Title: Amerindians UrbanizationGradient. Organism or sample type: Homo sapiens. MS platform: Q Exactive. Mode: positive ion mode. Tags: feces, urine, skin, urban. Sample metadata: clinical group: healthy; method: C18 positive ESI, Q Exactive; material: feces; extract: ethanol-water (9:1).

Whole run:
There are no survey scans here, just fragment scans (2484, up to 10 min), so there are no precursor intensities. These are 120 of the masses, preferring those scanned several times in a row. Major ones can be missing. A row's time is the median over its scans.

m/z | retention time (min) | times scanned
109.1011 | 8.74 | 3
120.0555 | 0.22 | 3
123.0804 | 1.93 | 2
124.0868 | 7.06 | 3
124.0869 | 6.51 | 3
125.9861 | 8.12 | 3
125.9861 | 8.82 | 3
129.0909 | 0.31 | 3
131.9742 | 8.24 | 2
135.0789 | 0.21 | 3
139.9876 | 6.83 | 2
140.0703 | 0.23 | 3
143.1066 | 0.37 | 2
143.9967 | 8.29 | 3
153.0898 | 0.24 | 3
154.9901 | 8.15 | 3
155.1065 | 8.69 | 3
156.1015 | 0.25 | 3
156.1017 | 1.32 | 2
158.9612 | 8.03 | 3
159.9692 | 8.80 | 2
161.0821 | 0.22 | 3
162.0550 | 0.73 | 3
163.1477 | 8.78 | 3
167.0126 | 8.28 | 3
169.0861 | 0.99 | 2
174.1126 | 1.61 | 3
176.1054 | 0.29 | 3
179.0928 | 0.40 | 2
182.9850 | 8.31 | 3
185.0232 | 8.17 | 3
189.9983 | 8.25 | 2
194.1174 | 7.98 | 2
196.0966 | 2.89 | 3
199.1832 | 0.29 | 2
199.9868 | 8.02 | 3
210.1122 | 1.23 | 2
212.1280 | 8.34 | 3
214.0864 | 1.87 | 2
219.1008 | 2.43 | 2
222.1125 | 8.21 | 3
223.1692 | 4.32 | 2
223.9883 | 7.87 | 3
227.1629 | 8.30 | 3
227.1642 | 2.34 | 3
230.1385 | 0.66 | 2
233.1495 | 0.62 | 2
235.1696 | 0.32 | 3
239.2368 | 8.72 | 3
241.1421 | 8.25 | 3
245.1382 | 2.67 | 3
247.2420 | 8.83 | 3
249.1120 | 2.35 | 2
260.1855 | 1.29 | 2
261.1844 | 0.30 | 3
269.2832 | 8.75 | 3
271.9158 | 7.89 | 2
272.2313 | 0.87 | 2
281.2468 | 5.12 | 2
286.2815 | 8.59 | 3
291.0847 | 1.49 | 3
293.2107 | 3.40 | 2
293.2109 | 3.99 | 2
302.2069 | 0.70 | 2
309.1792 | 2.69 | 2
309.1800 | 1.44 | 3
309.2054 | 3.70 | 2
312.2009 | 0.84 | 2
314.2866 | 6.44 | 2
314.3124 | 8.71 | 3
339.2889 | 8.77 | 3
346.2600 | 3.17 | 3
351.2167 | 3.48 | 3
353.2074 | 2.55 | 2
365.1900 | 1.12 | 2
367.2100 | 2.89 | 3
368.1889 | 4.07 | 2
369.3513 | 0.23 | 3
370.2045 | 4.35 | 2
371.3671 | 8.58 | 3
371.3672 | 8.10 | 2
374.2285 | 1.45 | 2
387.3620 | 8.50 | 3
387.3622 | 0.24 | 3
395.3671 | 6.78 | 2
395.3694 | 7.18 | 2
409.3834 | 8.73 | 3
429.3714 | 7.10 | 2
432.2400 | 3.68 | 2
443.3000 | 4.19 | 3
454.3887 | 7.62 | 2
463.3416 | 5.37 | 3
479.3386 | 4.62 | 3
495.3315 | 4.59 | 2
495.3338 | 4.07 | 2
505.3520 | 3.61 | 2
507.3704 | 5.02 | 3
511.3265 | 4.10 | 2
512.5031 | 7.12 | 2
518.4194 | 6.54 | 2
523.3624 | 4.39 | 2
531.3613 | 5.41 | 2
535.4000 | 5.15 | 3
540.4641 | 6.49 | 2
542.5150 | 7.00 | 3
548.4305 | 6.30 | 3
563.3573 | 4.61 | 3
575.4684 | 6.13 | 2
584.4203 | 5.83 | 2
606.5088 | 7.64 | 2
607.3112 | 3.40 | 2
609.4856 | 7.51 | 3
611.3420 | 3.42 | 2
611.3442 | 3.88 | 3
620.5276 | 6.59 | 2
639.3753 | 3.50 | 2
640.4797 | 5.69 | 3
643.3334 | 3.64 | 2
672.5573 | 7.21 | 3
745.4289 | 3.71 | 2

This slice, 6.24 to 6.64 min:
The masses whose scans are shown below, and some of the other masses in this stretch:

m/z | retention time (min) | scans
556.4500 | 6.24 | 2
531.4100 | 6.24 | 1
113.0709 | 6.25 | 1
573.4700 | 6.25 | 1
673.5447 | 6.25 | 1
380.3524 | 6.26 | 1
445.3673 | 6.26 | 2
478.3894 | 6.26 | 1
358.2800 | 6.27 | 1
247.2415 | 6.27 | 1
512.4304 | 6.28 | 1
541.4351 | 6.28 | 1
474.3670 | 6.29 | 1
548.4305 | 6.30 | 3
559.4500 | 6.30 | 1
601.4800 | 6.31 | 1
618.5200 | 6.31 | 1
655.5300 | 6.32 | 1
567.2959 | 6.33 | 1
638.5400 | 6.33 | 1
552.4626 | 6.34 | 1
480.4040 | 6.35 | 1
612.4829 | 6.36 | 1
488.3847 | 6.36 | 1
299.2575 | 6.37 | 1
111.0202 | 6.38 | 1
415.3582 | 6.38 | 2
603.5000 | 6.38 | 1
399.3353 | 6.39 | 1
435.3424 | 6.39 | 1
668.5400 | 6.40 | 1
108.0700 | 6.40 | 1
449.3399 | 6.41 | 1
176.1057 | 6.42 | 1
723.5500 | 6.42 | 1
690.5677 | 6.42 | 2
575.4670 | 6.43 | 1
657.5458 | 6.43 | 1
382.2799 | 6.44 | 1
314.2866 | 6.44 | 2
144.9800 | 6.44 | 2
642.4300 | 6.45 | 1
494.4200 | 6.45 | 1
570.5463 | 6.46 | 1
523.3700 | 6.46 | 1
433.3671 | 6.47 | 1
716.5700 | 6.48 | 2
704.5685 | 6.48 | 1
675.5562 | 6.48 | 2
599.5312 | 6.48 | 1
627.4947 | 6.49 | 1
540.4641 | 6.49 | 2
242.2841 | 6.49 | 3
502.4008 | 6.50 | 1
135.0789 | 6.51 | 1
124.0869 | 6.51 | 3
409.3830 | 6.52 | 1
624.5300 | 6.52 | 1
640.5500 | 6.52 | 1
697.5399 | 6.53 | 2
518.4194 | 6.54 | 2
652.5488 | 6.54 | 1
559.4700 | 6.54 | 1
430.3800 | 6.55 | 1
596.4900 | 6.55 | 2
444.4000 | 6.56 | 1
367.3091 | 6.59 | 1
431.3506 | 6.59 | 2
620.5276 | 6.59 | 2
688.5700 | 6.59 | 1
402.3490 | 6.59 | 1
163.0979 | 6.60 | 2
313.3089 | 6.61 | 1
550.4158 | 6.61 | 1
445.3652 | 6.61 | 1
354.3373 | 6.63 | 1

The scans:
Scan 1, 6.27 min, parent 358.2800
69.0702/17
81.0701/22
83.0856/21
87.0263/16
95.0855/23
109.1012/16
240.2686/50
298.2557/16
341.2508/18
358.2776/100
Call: Low-mass fragments fit 109.1012 C8H13+, 95.0855 C7H11+, 83.0856 C6H11+, 81.0701 C6H9+, 69.0702 C5H9+. Formula: undetermined. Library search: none.

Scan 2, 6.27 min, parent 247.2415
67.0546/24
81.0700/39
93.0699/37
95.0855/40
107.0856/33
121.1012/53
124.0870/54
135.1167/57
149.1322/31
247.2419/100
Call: The ion is C18H31+.
Assigned peaks:
- 67.0546 C5H7+ (loss of C13H24)
- 81.0700 C6H9+ (loss of C12H22)
- 93.0699 C7H9+ (loss of C11H22)
- 95.0855 C7H11+ (loss of C11H20)
- 107.0856 C8H11+ (loss of C10H20)
- 149.1322 C11H17+ (loss of C7H14)
- 247.2419 C18H31+ (precursor)

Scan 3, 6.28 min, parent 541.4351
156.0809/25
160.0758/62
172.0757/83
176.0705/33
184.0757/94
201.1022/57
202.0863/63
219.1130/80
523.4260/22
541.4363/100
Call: Neutral losses: H2O to 523.4260. Formula candidates: C34H57N2O3+ 0.57. If right, neutral C34H56N2O3, [M+H]+. Assuming C34H57N2O3+: assigned ions: 523.4260 C34H55N2O2+, 219.1130 C12H15N2O2+, 202.0863 C12H12NO2+, 201.1022 C12H13N2O+, 184.0757 C12H10NO+, 176.0705 C10H10NO2+, 172.0757 C11H10NO+, 160.0758 C10H10NO+, 156.0809 C11H10N+. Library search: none. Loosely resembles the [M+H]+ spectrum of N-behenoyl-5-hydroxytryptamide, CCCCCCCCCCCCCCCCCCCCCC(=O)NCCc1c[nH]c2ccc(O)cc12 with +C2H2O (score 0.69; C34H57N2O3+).

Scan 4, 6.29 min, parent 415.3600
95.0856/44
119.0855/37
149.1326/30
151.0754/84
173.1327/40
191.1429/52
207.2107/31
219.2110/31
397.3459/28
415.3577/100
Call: Tentative composition C28H47O2+.
Assigned peaks:
- 95.0856 C7H11+
- 119.0855 C9H11+
- 149.1326 C11H17+
- 151.0754 C9H11O2+
- 173.1327 C13H17+
- 191.1429 C13H19O+
- 207.2107 C15H27+
- 219.2110 C16H27+ (loss of C12H20O2)
- 397.3459 C28H45O+ (loss of H2O)
- 415.3577 C28H47O2+ (precursor)

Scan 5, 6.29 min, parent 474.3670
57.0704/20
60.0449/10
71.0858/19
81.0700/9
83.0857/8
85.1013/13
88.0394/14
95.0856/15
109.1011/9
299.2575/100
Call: Low-mass fragments fit 109.1011 C8H13+, 95.0856 C7H11+, 88.0394 C3H6NO2+, 85.1013 C6H13+, 83.0857 C6H11+, 81.0700 C6H9+, 71.0858 C5H11+, 60.0449 C2H6NO+, 57.0704 C4H9+. Formula: undetermined. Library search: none.

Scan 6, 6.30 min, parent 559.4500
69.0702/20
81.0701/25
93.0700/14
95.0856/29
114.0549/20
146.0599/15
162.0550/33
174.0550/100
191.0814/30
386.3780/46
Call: Tentative composition C34H59N2O4+. Another ion of the same compound would help confirm this.
Assigned peaks:
- 69.0702 C5H9+
- 81.0701 C6H9+
- 93.0700 C7H9+
- 95.0856 C7H11+
- 114.0549 C5H8NO2+
- 146.0599 C9H8NO+
- 162.0550 C9H8NO2+
- 174.0550 C10H8NO2+
- 191.0814 C10H11N2O2+
- 386.3780 C27H48N+ (loss of C7H11NO4)

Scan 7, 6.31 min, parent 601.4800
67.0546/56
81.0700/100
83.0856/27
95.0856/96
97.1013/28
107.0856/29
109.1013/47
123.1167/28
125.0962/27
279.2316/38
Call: Low-mass fragments fit 123.1167 C9H15+, 109.1013 C8H13+, 107.0856 C8H11+, 97.1013 C7H13+, 95.0856 C7H11+, 83.0856 C6H11+, 81.0700 C6H9+, 67.0546 C5H7+. Formula: undetermined. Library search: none.

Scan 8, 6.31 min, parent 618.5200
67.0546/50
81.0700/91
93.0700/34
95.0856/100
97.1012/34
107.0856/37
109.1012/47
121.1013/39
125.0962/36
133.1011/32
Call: Low-mass fragments fit 109.1012 C8H13+, 107.0856 C8H11+, 97.1012 C7H13+, 95.0856 C7H11+, 93.0700 C7H9+, 81.0700 C6H9+, 67.0546 C5H7+. Formula candidates: C42H68NO2+ 0.26. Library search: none.

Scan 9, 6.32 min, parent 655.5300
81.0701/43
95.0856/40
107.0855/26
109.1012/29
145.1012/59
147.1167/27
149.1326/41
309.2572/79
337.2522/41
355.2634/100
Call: C42H71O5+; most likely C42H70O5 as [M+H]+. No structure assigned. Likely class: Steroids and steroid derivatives.
Assigned peaks:
- 81.0701 C6H9+
- 95.0856 C7H11+
- 107.0855 C8H11+
- 109.1012 C8H13+
- 145.1012 C11H13+
- 147.1167 C11H15+
- 149.1326 C11H17+
- 309.2572 C23H33+
- 337.2522 C24H33O+
- 355.2634 C24H35O2+
Structure candidates for C42H70O5 [M+H]+, most likely first:
- 0.15 12-keto lithocholic acid-oleic acid, CCCCCCCCC=CCCCCCCCC(=O)OC1CCC2(C)C(CCC3C2CC(=O)C2(C)C(C(C)CCC(=O)O)CCC32)C1 (in silico)
- 0.85 other

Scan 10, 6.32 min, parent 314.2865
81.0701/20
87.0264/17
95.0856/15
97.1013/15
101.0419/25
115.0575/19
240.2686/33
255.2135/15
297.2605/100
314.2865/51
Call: Neutral losses: NH3 to 297.2605, C3H9N to 255.2135. Formula candidates: C19H40NS+ 0.52. If right, neutral C19H39NS, [M+H]+. Assuming C19H40NS+: fragments: 297.2605 C19H37S+, 255.2135 C16H31S+, 240.2686 C16H34N+, 115.0575 C6H11S+, 101.0419 C5H9S+, 97.1013 C7H13+, 95.0856 C7H11+, 87.0264 C4H7S+, 81.0701 C6H9+. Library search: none.

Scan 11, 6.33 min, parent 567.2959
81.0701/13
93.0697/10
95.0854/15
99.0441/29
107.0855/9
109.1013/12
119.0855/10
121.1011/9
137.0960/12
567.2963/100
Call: Low-mass fragments fit 119.0855 C9H11+, 109.1013 C8H13+, 107.0855 C8H11+, 95.0854 C7H11+, 93.0697 C7H9+, 81.0701 C6H9+. Formula candidates: C33H43O8+ 0.26. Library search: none.

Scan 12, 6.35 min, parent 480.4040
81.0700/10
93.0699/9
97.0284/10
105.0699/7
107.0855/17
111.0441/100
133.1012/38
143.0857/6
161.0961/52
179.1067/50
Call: C29H54NO4+; most likely C29H50O4 as [M+NH4]+. No structure assigned.
Assigned peaks:
- 81.0700 C6H9+
- 93.0699 C7H9+
- 97.0284 C5H5O2+
- 105.0699 C8H9+
- 107.0855 C8H11+
- 111.0441 C6H7O2+
- 143.0857 C11H11+
- 161.0961 C11H13O+
- 179.1067 C11H15O2+

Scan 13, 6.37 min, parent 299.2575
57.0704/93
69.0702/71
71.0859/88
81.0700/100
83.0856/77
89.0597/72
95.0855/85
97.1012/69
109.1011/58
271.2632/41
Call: C18H35O3+; most likely C18H34O3 as [M+H]+. No structure assigned. Likely class: Fatty Acyls.
Assigned peaks:
- 57.0704 C4H9+
- 69.0702 C5H9+
- 71.0859 C5H11+
- 81.0700 C6H9+
- 83.0856 C6H11+
- 95.0855 C7H11+
- 97.1012 C7H13+
- 109.1011 C8H13+ (loss of C10H22O3)
- 271.2632 C17H35O2+ (loss of CO)
Structure candidates for C18H34O3 [M+H]+, most likely first:
- 0.46 9-Oxooctadecanoic acid, CCCCCCCCCC(=O)CCCCCCCC(=O)O
- 0.05 10-Oxooctadecanoic acid, CCCCCCCCC(=O)CCCCCCCCC(=O)O
- 0.04 FA 18:1+1O, CCCCCCCCC1OC1CCCCCCCC(=O)O
- 0.45 other

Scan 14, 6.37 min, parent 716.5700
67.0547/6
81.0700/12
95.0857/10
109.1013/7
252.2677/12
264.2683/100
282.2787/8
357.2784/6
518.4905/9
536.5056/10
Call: Likely the lipid HexCer 34:1;O3 (C40H77NO9, [M+H]+).
Assigned peaks:
- 67.0547 C5H7+
- 81.0700 C6H9+
- 95.0857 C7H11+
- 109.1013 C8H13+
- 252.2677 C17H34N+
- 264.2683 C18H34N+
- 282.2787 C18H36NO+
- 357.2784 C24H37O2+
- 518.4905 C34H64NO2+ (loss of C6H14O7)
- 536.5056 C34H66NO3+ (loss of C6H12O6)

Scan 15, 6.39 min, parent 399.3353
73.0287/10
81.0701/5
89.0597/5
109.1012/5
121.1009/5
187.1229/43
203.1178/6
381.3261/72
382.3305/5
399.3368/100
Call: Tentative composition C26H43N2O+.
Assigned peaks:
- 81.0701 C6H9+
- 109.1012 C8H13+
- 187.1229 C12H15N2+
- 203.1178 C12H15N2O+ (loss of C14H28)
- 381.3261 C26H41N2+ (loss of H2O)
- 399.3368 C26H43N2O+ (precursor)

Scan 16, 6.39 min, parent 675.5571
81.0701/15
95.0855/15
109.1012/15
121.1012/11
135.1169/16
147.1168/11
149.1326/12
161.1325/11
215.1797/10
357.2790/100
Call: C42H75O6+; most likely C42H74O6 as [M+H]+. No structure assigned. Likely class: Steroids and steroid derivatives. A better scan would help confirm this.
Assigned peaks:
- 81.0701 C6H9+
- 95.0855 C7H11+
- 109.1012 C8H13+
- 147.1168 C11H15+
- 149.1326 C11H17+
- 161.1325 C12H17+
- 215.1797 C16H23+
- 357.2790 C24H37O2+
Structure candidates for C42H74O6 [M+H]+, most likely first:
- 0.07 CCCCCCC(O)CCCCCCCCCCC(=O)OC1CCC2(C)C(CCC3C2CC(O)C2(C)C(C(C)CCC(=O)O)CCC32)C1 (in silico)
- 0.05 CCCCCCC(O)CCCCCCCCCCC(=O)OC1CCC2(C)C(C1)CC(O)C1C2CCC2(C)C(C(C)CCC(=O)O)CCC12 (in silico)
- 0.88 other

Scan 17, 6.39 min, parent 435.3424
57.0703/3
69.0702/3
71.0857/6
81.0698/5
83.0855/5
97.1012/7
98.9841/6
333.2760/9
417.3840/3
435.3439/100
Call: Tentative composition C25H48NaO4+. Another ion of the same compound would help confirm this.
Assigned peaks:
- 57.0703 C4H9+
- 69.0702 C5H9+
- 71.0857 C5H11+
- 81.0698 C6H9+
- 83.0855 C6H11+
- 97.1012 C7H13+
- 333.2760 C20H38NaO2+ (loss of C5H10O2)
- 435.3439 C25H48NaO4+ (precursor)

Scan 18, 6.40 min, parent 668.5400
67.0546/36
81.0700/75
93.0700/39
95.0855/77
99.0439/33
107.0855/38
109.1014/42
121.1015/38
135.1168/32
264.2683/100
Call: Tentative composition C39H74NO7+. A better scan would help confirm this.
Assigned peaks:
- 67.0546 C5H7+
- 81.0700 C6H9+
- 93.0700 C7H9+
- 95.0855 C7H11+
- 99.0439 C5H7O2+
- 107.0855 C8H11+
- 109.1014 C8H13+
- 264.2683 C18H34N+

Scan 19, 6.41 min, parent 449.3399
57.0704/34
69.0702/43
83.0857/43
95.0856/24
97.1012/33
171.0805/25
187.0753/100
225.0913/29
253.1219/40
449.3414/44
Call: The ion is C31H45O2+.
Assigned peaks:
- 57.0704 C4H9+
- 69.0702 C5H9+
- 83.0857 C6H11+
- 95.0856 C7H11+
- 97.1012 C7H13+
- 171.0805 C12H11O+
- 187.0753 C12H11O2+
- 225.0913 C15H13O2+
- 253.1219 C17H17O2+ (loss of C14H28)
- 449.3414 C31H45O2+ (precursor)

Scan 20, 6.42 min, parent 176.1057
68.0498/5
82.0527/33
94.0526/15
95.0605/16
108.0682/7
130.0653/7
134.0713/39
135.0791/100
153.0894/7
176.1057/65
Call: Low-mass fragments fit 130.0653 C9H8N+, 68.0498 C4H6N+. Formula: undetermined. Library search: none.

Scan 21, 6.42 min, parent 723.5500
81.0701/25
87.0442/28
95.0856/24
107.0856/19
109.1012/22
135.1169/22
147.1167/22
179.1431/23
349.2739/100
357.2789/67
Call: Low-mass fragments fit 147.1167 C11H15+, 109.1012 C8H13+, 107.0856 C8H11+, 95.0856 C7H11+, 87.0442 C4H7O2+, 81.0701 C6H9+. Formula candidates: C41H75N2O8+ 0.12. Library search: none.

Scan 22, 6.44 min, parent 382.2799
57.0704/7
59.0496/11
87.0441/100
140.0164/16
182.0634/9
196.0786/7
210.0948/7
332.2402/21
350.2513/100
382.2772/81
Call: Low-mass fragments fit 87.0441 C4H7O2+, 59.0496 C3H7O+, 57.0704 C4H9+. Formula candidates: C18H40NO7+ 0.42; C22H40NO2S+ 0.21. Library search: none.

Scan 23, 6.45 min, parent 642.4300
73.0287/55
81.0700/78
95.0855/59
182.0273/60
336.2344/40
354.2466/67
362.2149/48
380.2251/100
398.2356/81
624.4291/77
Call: Low-mass fragments fit 95.0855 C7H11+, 81.0700 C6H9+, 73.0287 C3H5O2+. Formula: undetermined. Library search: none.

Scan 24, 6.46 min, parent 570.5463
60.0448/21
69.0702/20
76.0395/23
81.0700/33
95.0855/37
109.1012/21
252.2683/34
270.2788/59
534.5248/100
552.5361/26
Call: C35H72NO4+; most likely C35H71NO4 as [M+H]+. No structure assigned.
Assigned peaks:
- 60.0448 C2H6NO+
- 69.0702 C5H9+
- 76.0395 C2H6NO2+
- 81.0700 C6H9+
- 95.0855 C7H11+
- 109.1012 C8H13+
- 252.2683 C17H34N+
- 270.2788 C17H36NO+
- 534.5248 C35H68NO2+ (loss of 2 H2O)
- 552.5361 C35H70NO3+ (loss of H2O)

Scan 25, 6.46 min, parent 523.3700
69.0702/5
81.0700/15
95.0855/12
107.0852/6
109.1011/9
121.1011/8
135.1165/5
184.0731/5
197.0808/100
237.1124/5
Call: Low-mass fragments fit 109.1011 C8H13+, 107.0852 C8H11+, 95.0855 C7H11+, 81.0700 C6H9+, 69.0702 C5H9+. Formula: undetermined. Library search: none.

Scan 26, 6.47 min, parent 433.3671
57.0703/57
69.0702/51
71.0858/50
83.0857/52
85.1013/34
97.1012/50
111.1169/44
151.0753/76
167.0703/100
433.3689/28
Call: Tentative composition C28H49O3+. Another ion of the same compound would help confirm this.
Assigned peaks:
- 57.0703 C4H9+
- 69.0702 C5H9+
- 71.0858 C5H11+
- 83.0857 C6H11+
- 85.1013 C6H13+
- 97.1012 C7H13+
- 111.1169 C8H15+
- 151.0753 C9H11O2+
- 167.0703 C9H11O3+
- 433.3689 C28H49O3+ (precursor)

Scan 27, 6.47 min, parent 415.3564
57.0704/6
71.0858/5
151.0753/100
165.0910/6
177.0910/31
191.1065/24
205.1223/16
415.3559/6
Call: The ion is C28H47O2+.
Assigned peaks:
- 57.0704 C4H9+
- 71.0858 C5H11+
- 151.0753 C9H11O2+
- 165.0910 C10H13O2+
- 177.0910 C11H13O2+
- 191.1065 C12H15O2+
- 205.1223 C13H17O2+
- 415.3559 C28H47O2+ (precursor)
Structure candidates for C28H46O2 [M+H]+, most likely first:
- 0.15 CC(C)=CCCC(C)CCCC(C)CCCC1(C)CCc2cc(O)c(C)c(C)c2O1
- 0.07 CC(C)=CCCC(C)CCCC(C)CCCC1(C)CCc2c(C)c(O)cc(C)c2O1
- 0.78 other

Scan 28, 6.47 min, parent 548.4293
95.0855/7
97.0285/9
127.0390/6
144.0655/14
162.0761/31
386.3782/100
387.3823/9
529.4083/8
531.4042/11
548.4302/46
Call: Tentative composition C33H58NO5+.
Assigned peaks:
- 95.0855 C7H11+
- 97.0285 C5H5O2+
- 127.0390 C6H7O3+
- 144.0655 C6H10NO3+
- 162.0761 C6H12NO4+
- 386.3782 C27H48N+ (loss of C6H10O5)
- 531.4042 C33H55O5+ (loss of NH3)
- 548.4302 C33H58NO5+ (precursor)

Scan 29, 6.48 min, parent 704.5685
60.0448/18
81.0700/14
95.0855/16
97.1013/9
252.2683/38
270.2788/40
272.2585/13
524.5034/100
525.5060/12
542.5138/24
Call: C39H78NO9+; most likely C39H77NO9 as [M+H]+. No structure assigned. Likely class: Sphingolipids.
Assigned peaks:
- 60.0448 C2H6NO+
- 81.0700 C6H9+
- 95.0855 C7H11+
- 97.1013 C7H13+
- 252.2683 C17H34N+
- 270.2788 C17H36NO+
- 272.2585 C16H34NO2+
- 524.5034 C33H66NO3+ (loss of C6H12O6)
- 542.5138 C33H68NO4+ (loss of C6H10O5)

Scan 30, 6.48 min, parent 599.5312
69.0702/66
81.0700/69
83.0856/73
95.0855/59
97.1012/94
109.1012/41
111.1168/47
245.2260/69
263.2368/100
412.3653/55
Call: Low-mass fragments fit 111.1168 C8H15+, 109.1012 C8H13+, 97.1012 C7H13+, 95.0855 C7H11+, 83.0856 C6H11+, 81.0700 C6H9+, 69.0702 C5H9+. Formula candidates: C35H71N2O5+ 0.13. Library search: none.

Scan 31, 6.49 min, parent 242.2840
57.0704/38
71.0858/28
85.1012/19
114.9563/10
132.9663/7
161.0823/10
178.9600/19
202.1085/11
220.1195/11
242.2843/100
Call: The ion is C16H36N+. Likely class: Organonitrogen compounds.
Assigned peaks:
- 57.0704 C4H9+ (loss of C12H27N)
- 71.0858 C5H11+ (loss of C11H25N)
- 85.1012 C6H13+ (loss of C10H23N)
- 242.2843 C16H36N+ (precursor)

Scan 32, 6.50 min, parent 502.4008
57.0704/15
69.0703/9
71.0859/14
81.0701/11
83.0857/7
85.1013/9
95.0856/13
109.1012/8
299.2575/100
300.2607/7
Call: Low-mass fragments fit 109.1012 C8H13+, 95.0856 C7H11+, 85.1013 C6H13+, 83.0857 C6H11+, 81.0701 C6H9+, 71.0859 C5H11+, 69.0703 C5H9+, 57.0704 C4H9+. Formula candidates: C28H57NO4P+ 0.20; C30H52N3O3+ 0.12. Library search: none.

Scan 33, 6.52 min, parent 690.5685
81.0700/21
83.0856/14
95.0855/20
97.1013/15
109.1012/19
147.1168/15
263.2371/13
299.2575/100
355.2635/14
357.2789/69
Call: C42H76NO6+; most likely C42H72O6 as [M+NH4]+. No structure assigned.
Assigned peaks:
- 81.0700 C6H9+
- 83.0856 C6H11+
- 95.0855 C7H11+
- 97.1013 C7H13+
- 109.1012 C8H13+
- 147.1168 C11H15+
- 263.2371 C18H31O+
- 299.2575 C18H35O3+
- 355.2635 C24H35O2+
- 357.2789 C24H37O2+

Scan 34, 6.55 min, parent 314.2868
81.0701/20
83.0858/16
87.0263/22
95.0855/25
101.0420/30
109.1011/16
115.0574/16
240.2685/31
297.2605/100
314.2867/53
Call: Neutral losses: NH3 to 297.2605. Formula candidates: C19H40NS+ 0.56. If right, neutral C19H39NS, [M+H]+. Assuming C19H40NS+: assigned product ions: 297.2605 C19H37S+, 240.2685 C16H34N+, 115.0574 C6H11S+, 109.1011 C8H13+, 101.0420 C5H9S+, 95.0855 C7H11+, 87.0263 C4H7S+, 83.0858 C6H11+, 81.0701 C6H9+. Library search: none.

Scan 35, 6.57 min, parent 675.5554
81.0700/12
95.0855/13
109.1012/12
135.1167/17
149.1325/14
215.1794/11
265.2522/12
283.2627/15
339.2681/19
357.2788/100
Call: The ion is C42H75O6+. Likely class: Steroids and steroid derivatives.
Assigned peaks:
- 81.0700 C6H9+
- 95.0855 C7H11+
- 109.1012 C8H13+
- 149.1325 C11H17+
- 215.1794 C16H23+
- 265.2522 C18H33O+
- 283.2627 C18H35O2+
- 339.2681 C24H35O+
- 357.2788 C24H37O2+

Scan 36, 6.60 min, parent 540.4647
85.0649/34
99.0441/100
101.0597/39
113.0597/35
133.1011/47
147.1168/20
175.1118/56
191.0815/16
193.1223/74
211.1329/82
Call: Tentative composition C32H62NO5+.
Assigned peaks:
- 85.0649 C5H9O+
- 99.0441 C5H7O2+
- 101.0597 C5H9O2+
- 113.0597 C6H9O2+
- 147.1168 C11H15+
- 175.1118 C12H15O+
- 193.1223 C12H17O2+
- 211.1329 C12H19O3+

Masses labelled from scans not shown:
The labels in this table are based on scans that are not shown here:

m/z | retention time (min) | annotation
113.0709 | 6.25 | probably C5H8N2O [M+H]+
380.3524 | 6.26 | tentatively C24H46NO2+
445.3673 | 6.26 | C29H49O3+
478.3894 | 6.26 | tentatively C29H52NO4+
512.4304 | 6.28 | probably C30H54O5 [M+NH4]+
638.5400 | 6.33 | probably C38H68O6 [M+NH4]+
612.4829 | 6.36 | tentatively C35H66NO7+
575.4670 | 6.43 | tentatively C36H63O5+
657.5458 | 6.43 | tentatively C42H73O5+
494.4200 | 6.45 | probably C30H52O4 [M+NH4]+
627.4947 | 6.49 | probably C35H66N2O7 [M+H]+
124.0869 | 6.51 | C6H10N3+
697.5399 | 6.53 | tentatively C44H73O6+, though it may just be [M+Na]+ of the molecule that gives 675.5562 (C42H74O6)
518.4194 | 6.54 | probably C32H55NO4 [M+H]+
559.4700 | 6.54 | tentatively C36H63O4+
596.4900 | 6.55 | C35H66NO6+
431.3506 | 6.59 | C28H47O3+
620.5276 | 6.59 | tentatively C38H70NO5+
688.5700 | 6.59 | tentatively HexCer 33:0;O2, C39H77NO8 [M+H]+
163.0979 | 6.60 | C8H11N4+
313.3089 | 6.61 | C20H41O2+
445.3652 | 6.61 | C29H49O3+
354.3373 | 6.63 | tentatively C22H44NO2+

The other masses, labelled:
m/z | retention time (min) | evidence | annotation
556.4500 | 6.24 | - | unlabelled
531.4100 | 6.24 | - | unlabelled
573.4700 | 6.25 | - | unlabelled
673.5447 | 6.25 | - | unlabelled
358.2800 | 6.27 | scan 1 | unlabelled
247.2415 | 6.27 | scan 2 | C18H31+
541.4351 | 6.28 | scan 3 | unlabelled
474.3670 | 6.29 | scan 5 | unlabelled
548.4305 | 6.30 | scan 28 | tentatively C33H58NO5+
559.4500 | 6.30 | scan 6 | tentatively C34H59N2O4+
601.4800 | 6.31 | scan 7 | unlabelled
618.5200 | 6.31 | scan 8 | unlabelled
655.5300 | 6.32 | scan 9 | probably C42H70O5 [M+H]+
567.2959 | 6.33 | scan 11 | unlabelled
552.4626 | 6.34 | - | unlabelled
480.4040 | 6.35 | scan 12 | probably C29H50O4 [M+NH4]+
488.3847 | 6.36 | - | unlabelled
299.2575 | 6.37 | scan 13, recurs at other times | probably C18H34O3 [M+H]+ (perhaps background, or a peak's tail)
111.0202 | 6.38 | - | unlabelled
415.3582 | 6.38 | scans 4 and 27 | tentatively C28H47O2+
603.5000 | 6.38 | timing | probably [M+H-H2O]+ of the molecule that gives 638.5400 (C38H68O6)
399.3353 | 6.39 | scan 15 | tentatively C26H43N2O+
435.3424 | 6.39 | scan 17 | tentatively C25H48NaO4+
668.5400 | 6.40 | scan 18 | tentatively C39H74NO7+
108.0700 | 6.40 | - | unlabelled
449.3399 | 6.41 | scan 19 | C31H45O2+
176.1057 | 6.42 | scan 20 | unlabelled
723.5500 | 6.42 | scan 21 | unlabelled
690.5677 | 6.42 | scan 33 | probably C42H72O6 [M+NH4]+
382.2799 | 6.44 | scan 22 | unlabelled
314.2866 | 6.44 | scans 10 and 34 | unlabelled
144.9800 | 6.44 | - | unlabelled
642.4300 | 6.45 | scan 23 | unlabelled
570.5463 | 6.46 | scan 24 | probably C35H71NO4 [M+H]+
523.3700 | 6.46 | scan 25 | unlabelled
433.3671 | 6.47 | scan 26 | tentatively C28H49O3+
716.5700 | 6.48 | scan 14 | likely HexCer 34:1;O3, C40H77NO9 [M+H]+
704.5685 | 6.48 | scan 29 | probably C39H77NO9 [M+H]+
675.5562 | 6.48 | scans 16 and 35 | probably C42H74O6 [M+H]+
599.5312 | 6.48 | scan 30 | unlabelled
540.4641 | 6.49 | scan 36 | tentatively C32H62NO5+
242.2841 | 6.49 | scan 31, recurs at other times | C16H36N+ (perhaps background, or a peak's tail)
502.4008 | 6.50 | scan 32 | unlabelled
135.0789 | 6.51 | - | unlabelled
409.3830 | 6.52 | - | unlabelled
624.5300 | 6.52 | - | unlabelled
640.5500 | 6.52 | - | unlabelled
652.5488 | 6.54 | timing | probably [M+H-2H2O]+ of the molecule that gives 688.5700 (tentatively HexCer 33:0;O2)
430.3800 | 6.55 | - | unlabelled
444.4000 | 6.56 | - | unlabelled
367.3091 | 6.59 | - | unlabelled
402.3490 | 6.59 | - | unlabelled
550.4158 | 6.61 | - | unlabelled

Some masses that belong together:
- At 6.33 min, 2 masses probably come from one molecule, C38H68O6: 638.5400 [M+NH4]+ and 603.5000 [M+H-H2O]+.
- At 6.59 min, 2 masses probably come from one molecule, tentatively HexCer 33:0;O2 (C39H77NO8): 688.5700 [M+H]+ and 652.5488 [M+H-2H2O]+.